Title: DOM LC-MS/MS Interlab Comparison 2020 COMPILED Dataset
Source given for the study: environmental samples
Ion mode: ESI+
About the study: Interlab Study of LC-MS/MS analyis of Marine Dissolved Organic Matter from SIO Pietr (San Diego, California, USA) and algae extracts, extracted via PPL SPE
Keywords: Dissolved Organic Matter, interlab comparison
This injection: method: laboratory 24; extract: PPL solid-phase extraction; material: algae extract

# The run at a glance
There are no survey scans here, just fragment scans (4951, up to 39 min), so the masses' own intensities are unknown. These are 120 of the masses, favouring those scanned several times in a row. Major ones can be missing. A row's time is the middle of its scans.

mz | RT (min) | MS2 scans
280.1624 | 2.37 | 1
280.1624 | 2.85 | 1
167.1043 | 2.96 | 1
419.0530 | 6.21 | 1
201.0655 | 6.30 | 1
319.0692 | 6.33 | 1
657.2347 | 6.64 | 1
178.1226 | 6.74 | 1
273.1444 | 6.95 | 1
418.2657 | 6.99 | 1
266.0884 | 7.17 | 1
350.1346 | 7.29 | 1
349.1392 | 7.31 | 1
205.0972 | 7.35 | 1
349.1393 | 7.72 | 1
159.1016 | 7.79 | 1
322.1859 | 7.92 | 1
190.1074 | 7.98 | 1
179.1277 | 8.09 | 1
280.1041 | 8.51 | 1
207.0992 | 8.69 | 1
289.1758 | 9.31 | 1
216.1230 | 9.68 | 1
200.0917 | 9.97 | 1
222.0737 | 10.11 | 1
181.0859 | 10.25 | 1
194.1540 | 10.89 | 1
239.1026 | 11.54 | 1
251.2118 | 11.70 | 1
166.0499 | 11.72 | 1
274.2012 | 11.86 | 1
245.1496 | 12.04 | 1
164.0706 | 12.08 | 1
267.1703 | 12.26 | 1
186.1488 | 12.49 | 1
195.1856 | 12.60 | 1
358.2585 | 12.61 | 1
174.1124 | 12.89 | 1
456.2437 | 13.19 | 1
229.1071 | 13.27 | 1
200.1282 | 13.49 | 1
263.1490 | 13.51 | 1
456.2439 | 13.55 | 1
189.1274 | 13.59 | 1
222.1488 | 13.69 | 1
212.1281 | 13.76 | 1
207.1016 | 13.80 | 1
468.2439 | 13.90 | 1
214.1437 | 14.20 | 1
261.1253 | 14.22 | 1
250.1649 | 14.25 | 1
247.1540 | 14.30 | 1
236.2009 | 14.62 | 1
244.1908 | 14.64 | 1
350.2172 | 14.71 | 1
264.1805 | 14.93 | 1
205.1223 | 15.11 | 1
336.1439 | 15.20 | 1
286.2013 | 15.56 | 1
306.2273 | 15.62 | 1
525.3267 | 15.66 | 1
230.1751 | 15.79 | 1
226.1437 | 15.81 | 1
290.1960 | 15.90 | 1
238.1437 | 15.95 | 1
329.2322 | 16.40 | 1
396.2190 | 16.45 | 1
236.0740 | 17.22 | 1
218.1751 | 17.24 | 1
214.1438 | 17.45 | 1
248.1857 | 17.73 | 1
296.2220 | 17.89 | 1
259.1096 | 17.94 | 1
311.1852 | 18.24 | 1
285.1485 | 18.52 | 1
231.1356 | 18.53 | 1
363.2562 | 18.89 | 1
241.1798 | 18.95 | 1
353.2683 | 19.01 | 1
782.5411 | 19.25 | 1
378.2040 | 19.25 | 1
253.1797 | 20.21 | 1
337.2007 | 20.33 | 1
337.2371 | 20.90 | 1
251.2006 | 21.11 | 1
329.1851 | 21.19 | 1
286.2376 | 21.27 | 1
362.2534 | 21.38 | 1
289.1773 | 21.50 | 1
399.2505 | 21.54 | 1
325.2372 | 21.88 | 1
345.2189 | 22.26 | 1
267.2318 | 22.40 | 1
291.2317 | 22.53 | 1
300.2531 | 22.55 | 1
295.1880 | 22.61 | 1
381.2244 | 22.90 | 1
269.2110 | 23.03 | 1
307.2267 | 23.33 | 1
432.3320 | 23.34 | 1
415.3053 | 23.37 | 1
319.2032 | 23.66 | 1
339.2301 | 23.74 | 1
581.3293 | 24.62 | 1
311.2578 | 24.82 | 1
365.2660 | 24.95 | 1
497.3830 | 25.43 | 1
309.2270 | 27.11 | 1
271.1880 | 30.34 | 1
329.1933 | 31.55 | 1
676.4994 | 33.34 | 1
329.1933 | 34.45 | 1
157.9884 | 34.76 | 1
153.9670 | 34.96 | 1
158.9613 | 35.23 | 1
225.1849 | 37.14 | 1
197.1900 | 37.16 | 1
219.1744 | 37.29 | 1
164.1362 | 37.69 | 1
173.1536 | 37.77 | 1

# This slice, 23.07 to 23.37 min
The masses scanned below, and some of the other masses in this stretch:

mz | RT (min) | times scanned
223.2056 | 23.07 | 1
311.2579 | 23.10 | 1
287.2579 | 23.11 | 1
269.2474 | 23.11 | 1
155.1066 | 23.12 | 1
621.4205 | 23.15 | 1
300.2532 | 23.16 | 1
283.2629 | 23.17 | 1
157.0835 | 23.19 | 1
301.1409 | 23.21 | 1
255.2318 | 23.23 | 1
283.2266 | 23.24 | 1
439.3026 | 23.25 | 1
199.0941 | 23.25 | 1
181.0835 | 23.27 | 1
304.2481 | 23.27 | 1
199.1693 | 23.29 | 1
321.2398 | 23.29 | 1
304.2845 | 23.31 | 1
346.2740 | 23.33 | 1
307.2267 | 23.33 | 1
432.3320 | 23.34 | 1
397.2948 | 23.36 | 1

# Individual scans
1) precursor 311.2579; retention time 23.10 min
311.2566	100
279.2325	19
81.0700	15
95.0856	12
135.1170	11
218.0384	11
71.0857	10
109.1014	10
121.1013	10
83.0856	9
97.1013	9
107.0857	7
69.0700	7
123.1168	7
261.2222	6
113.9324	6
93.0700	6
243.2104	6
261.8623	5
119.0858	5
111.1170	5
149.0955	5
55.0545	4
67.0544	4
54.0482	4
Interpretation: Ion formula C19H35O3+; adduct and structure open. Estimated probability 1.00.
Annotated peaks:
  311.2566: C19H35O3+ (precursor)
  279.2325: C18H31O2+
  261.2222: C18H29O+
  243.2104: C18H27+
  149.0955: C10H13O+
  135.1170: C10H15+
  123.1168: C9H15+
  119.0858: C9H11+
  111.1170: C8H15+
  109.1014: C8H13+
  107.0857: C8H11+
  97.1013: C7H13+
  95.0856: C7H11+
  93.0700: C7H9+
  83.0856: C6H11+
  81.0700: C6H9+
  71.0857: C5H11+
  69.0700: C5H9+
  67.0544: C5H7+
  55.0545: C4H7+

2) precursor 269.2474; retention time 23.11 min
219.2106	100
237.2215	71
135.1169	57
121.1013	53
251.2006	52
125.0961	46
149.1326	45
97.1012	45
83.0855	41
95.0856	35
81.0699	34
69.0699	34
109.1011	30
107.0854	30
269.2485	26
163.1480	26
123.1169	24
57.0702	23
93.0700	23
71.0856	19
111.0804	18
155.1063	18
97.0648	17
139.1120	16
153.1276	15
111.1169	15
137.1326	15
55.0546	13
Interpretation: Ion formula C17H33O2+; adduct and structure open. Estimated probability 1.00. Class: Fatty Acyls.
Annotated peaks:
  269.2485: C17H33O2+ (precursor)
  237.2215: C16H29O+
  219.2106: C16H27+
  155.1063: C9H15O2+
  153.1276: C10H17O+
  139.1120: C9H15O+
  137.1326: C10H17+
  135.1169: C10H15+
  125.0961: C8H13O+
  123.1169: C9H15+
  111.1169: C8H15+
  111.0804: C7H11O+
  109.1011: C8H13+
  107.0854: C8H11+
  97.1012: C7H13+
  97.0648: C6H9O+
  95.0856: C7H11+
  93.0700: C7H9+
  83.0855: C6H11+
  81.0699: C6H9+
  71.0856: C5H11+
  69.0699: C5H9+
  57.0702: C4H9+
  55.0546: C4H7+

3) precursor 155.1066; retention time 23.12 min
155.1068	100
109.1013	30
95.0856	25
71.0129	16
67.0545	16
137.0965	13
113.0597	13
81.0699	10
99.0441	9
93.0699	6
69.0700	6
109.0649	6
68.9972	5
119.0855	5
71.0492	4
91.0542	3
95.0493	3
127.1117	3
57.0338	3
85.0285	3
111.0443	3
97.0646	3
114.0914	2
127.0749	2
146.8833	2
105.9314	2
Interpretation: Ion formula C9H15O2+; adduct and structure open. Estimated probability 1.00.
Annotated peaks:
  155.1068: C9H15O2+ (precursor)
  137.0965: C9H13O+
  127.1117: C8H15O+
  127.0749: C7H11O2+
  119.0855: C9H11+
  113.0597: C6H9O2+
  111.0443: C6H7O2+
  109.1013: C8H13+
  109.0649: C7H9O+
  99.0441: C5H7O2+
  97.0646: C6H9O+
  95.0856: C7H11+
  95.0493: C6H7O+
  93.0699: C7H9+
  91.0542: C7H7+
  85.0285: C4H5O2+
  81.0699: C6H9+
  71.0492: C4H7O+
  71.0129: C3H3O2+
  69.0700: C5H9+
  68.9972: C3HO2+
  67.0545: C5H7+
  57.0338: C3H5O+

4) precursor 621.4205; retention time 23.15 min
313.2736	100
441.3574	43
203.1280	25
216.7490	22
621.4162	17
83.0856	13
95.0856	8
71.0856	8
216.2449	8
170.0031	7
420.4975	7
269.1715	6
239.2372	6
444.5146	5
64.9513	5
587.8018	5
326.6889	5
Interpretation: Mass differences fit C6H12O6 to 441.3574. Formula candidates: C32H61O11+, score 0.71. The first would be C32H60O11 as [M+H]+. Assuming C32H61O11+: peaks explained: 441.3574 C26H49O5+, 313.2736 C19H37O3+, 239.2372 C16H31O+, 203.1280 C10H19O4+, 95.0856 C7H11+, 83.0856 C6H11+, 71.0856 C5H11+. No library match.

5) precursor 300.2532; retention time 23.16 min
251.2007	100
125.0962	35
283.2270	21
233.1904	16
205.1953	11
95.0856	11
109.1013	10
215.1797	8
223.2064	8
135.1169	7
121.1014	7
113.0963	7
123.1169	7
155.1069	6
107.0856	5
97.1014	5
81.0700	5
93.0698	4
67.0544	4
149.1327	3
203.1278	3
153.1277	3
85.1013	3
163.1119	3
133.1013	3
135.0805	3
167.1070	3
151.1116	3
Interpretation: Ion formula C17H34NO3+; adduct and structure open. Estimated probability 1.00.
Annotated peaks:
  283.2270: C17H31O3+
  251.2007: C16H27O2+
  233.1904: C16H25O+
  223.2064: C15H27O+
  215.1797: C16H23+
  205.1953: C15H25+
  155.1069: C9H15O2+
  135.1169: C10H15+
  125.0962: C8H13O+
  123.1169: C9H15+
  113.0963: C7H13O+
  109.1013: C8H13+
  107.0856: C8H11+
  97.1014: C7H13+
  95.0856: C7H11+
  93.0698: C7H9+
  81.0700: C6H9+

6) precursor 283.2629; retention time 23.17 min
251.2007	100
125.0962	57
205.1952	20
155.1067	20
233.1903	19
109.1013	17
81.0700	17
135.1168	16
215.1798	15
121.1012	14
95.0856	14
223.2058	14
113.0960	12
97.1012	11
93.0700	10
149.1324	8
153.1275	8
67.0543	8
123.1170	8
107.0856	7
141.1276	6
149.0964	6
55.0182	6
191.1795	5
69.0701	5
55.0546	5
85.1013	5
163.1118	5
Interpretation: C18H35O2+; most likely C18H34O2 as [M+H]+. No structure assigned. Estimated probability 0.84.
Annotated peaks:
  223.2058: C15H27O+
  205.1952: C15H25+
  155.1067: C9H15O2+
  153.1275: C10H17O+
  149.1324: C11H17+
  141.1276: C9H17O+
  135.1168: C10H15+
  125.0962: C8H13O+
  123.1170: C9H15+
  113.0960: C7H13O+
  109.1013: C8H13+
  107.0856: C8H11+
  97.1012: C7H13+
  95.0856: C7H11+
  93.0700: C7H9+
  85.1013: C6H13+
  81.0700: C6H9+
  69.0701: C5H9+
  67.0543: C5H7+
  55.0546: C4H7+
  55.0182: C3H3O+

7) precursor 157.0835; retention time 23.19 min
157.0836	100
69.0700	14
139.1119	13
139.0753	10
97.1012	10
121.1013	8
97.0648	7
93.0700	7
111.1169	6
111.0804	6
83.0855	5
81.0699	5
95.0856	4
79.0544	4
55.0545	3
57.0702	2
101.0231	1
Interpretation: C6H14NaO3+; most likely C6H14O3 as [M+Na]+. No structure assigned.

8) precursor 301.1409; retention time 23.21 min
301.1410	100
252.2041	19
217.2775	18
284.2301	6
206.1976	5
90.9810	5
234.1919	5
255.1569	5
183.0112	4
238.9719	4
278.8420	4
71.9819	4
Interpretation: Ion formula C16H22NaO4+; adduct and structure open. This ion alone may not settle the call.

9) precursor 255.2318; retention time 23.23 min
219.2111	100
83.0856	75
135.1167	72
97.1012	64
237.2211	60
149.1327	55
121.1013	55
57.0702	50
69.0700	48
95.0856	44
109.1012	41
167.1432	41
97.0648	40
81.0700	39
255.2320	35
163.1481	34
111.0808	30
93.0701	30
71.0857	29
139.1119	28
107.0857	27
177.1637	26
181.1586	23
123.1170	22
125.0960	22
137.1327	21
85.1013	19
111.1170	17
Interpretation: Ion formula C16H31O2+; adduct and structure open. Estimated probability 1.00. Class: Fatty Acyls.
Annotated peaks:
  255.2320: C16H31O2+ (precursor)
  237.2211: C16H29O+
  219.2111: C16H27+
  181.1586: C12H21O+
  177.1637: C13H21+
  167.1432: C11H19O+
  139.1119: C9H15O+
  137.1327: C10H17+
  135.1167: C10H15+
  125.0960: C8H13O+
  123.1170: C9H15+
  111.1170: C8H15+
  111.0808: C7H11O+
  109.1012: C8H13+
  107.0857: C8H11+
  97.1012: C7H13+
  97.0648: C6H9O+
  95.0856: C7H11+
  93.0701: C7H9+
  85.1013: C6H13+
  83.0856: C6H11+
  81.0700: C6H9+
  71.0857: C5H11+
  69.0700: C5H9+
  57.0702: C4H9+

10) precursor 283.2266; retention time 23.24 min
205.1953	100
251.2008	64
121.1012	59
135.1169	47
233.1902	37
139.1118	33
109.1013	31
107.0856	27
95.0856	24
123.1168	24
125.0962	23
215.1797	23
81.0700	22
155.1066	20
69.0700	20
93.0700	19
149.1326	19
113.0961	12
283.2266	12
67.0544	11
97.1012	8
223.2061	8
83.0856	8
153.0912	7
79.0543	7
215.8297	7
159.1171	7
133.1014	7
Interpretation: Ion formula C17H31O3+; adduct and structure open. Estimated probability 0.99.
Annotated peaks:
  283.2266: C17H31O3+ (precursor)
  251.2008: C16H27O2+
  233.1902: C16H25O+
  223.2061: C15H27O+
  215.1797: C16H23+
  205.1953: C15H25+
  155.1066: C9H15O2+
  153.0912: C9H13O2+
  149.1326: C11H17+
  139.1118: C9H15O+
  135.1169: C10H15+
  133.1014: C10H13+
  125.0962: C8H13O+
  123.1168: C9H15+
  113.0961: C7H13O+
  109.1013: C8H13+
  107.0856: C8H11+
  97.1012: C7H13+
  95.0856: C7H11+
  93.0700: C7H9+
  83.0856: C6H11+
  81.0700: C6H9+
  79.0543: C6H7+
  69.0700: C5H9+
  67.0544: C5H7+

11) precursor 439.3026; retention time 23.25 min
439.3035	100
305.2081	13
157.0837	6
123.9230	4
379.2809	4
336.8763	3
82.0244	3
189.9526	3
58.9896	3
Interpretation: Best ion formula, uncertain: C23H44NaO6+.
Annotated peaks:
  439.3035: C23H44NaO6+ (precursor)
  305.2081: C17H30NaO3+
  157.0837: C6H14NaO3+

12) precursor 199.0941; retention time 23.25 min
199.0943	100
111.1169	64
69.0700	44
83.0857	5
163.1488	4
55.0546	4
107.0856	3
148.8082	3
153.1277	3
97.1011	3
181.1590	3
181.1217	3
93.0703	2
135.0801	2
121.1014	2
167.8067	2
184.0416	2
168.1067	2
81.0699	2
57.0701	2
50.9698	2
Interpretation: Best ion formula, uncertain: C8H16NaO4+. Estimated probability 0.68.
Annotated peaks:
  199.0943: C8H16NaO4+ (precursor)
  107.0856: C8H11+
  97.1011: C7H13+
  83.0857: C6H11+
  69.0700: C5H9+
  55.0546: C4H7+

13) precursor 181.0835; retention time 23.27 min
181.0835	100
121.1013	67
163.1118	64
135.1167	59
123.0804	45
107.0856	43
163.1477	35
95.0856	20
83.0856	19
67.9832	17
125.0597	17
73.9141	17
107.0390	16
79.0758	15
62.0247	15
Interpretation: Best ion formula, uncertain: C8H14NaO3+. This spectrum alone may not be enough to confirm it.

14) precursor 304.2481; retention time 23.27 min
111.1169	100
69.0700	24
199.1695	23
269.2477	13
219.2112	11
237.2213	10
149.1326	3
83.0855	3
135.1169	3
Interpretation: [M+NH4]+ of C16H30O4; a weak lead is 2,2,4-Trimethyl-1,3-pentadienol diisobutyrate, CC(C)C(=O)OCC(C)(C)C(OC(=O)C(C)C)C(C)C or something close to it. Estimated probability 0.63.
Annotated peaks:
  199.1695: C12H23O2+
  111.1169: C8H15+
  69.0700: C5H9+
Ranked candidates for C16H30O4 [M+NH4]+:
  2,2,4-Trimethyl-1,3-pentadienol diisobutyrate, CC(C)C(=O)OCC(C)(C)C(OC(=O)C(C)C)C(C)C (46%)
  (3-butanoyloxy-2,2,4-trimethylpentyl) butanoate, CCCC(=O)OCC(C)(C)C(OC(=O)CCC)C(C)C (10%)
  2,4,4-trimethylpentane-1,3-diyl bis(2-methylpropanoate), CC(C)C(=O)OCC(C)C(OC(=O)C(C)C)C(C)(C)C (4%)
  none of these (40%)

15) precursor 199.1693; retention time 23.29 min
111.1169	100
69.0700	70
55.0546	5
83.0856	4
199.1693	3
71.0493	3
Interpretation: Ion formula C12H23O2+; adduct and structure open. Estimated probability 1.00.
Annotated peaks:
  199.1693: C12H23O2+ (precursor)
  111.1169: C8H15+
  83.0856: C6H11+
  69.0700: C5H9+
  55.0546: C4H7+

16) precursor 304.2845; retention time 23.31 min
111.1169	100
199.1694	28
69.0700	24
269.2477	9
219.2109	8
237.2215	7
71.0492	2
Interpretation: C17H38NO3+; most likely C17H34O3 as [M+NH4]+. No structure assigned. Estimated probability 0.86.
Annotated peaks:
  269.2477: C17H33O2+
  237.2215: C16H29O+
  219.2109: C16H27+
  111.1169: C8H15+
  69.0700: C5H9+

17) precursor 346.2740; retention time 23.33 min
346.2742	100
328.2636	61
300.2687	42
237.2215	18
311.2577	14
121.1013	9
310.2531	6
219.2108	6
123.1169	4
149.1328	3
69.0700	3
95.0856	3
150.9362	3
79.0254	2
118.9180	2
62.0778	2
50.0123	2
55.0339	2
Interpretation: Ion formula C22H36NO2+; adduct and structure open. Estimated probability 1.00.
Annotated peaks:
  346.2742: C22H36NO2+ (precursor)
  328.2636: C22H34NO+
  310.2531: C22H32N+
  300.2687: C21H34N+
  237.2215: C16H29O+
  219.2108: C16H27+
  149.1328: C11H17+
  123.1169: C9H15+
  95.0856: C7H11+
  69.0700: C5H9+

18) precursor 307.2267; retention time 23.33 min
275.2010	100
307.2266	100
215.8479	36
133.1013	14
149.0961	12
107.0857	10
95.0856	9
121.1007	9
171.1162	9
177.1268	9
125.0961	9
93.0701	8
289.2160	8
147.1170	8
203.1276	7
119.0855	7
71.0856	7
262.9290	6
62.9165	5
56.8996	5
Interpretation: Ion formula C19H31O3+; adduct and structure open. Estimated probability 1.00.
Annotated peaks:
  307.2266: C19H31O3+ (precursor)
  289.2160: C19H29O2+
  275.2010: C18H27O2+
  177.1268: C12H17O+
  149.0961: C10H13O+
  147.1170: C11H15+
  133.1013: C10H13+
  125.0961: C8H13O+
  119.0855: C9H11+
  107.0857: C8H11+
  95.0856: C7H11+
  93.0701: C7H9+
  71.0856: C5H11+

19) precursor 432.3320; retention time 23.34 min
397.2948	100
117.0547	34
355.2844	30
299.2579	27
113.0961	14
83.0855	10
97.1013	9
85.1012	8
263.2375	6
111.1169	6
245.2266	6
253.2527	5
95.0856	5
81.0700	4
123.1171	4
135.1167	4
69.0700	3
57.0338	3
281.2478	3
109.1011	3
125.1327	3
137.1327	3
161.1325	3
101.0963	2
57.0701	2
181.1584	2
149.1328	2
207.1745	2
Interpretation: Best ion formula, uncertain: C23H46NO6+.
Annotated peaks:
  397.2948: C23H41O5+
  355.2844: C21H39O4+
  299.2579: C18H35O3+
  253.2527: C17H33O+
  123.1171: C9H15+
  117.0547: C5H9O3+
  113.0961: C7H13O+
  111.1169: C8H15+
  97.1013: C7H13+
  95.0856: C7H11+
  85.1012: C6H13+
  83.0855: C6H11+
  81.0700: C6H9+

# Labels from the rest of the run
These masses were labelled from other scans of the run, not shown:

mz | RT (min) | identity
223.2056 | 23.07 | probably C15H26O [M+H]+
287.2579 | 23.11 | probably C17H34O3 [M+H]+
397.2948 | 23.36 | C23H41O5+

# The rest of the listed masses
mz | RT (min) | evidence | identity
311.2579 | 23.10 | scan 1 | C19H35O3+
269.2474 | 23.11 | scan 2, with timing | probably [M+H-H2O]+ of the molecule that gives 287.2579 (C17H34O3)
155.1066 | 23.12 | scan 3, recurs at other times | C9H15O2+ (perhaps background, or a peak's tail)
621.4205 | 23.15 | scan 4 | not assigned
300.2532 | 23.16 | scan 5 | C17H34NO3+
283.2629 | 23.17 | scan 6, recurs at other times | probably C18H34O2 [M+H]+ (perhaps background, or a peak's tail)
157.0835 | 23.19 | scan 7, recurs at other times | probably C6H14O3 [M+Na]+ (perhaps background, or a peak's tail)
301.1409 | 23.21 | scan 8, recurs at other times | probably C16H22NaO4+ (perhaps background, or a peak's tail)
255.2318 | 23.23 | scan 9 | C16H31O2+
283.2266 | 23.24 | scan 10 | C17H31O3+
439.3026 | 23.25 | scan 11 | tentatively C23H44NaO6+
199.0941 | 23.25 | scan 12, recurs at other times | tentatively C8H16NaO4+ (perhaps background, or a peak's tail)
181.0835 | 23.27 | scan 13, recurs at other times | tentatively C8H14NaO3+ (perhaps background, or a peak's tail)
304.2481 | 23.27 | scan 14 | tentatively 2,2,4-Trimethyl-1,3-pentadienol diisobutyrate or an isomer, C16H30O4 [M+NH4]+, usually a lab contaminant
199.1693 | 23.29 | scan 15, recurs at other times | C12H23O2+ (perhaps background, or a peak's tail)
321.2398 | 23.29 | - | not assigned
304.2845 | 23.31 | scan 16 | probably C17H34O3 [M+NH4]+
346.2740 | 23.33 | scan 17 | C22H36NO2+
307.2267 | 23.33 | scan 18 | C19H31O3+
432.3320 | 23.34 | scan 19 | tentatively C23H46NO6+

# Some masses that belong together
- At 23.11 min, 2 masses probably come from one molecule, C17H34O3: 287.2579 [M+H]+ and 269.2474 [M+H-H2O]+.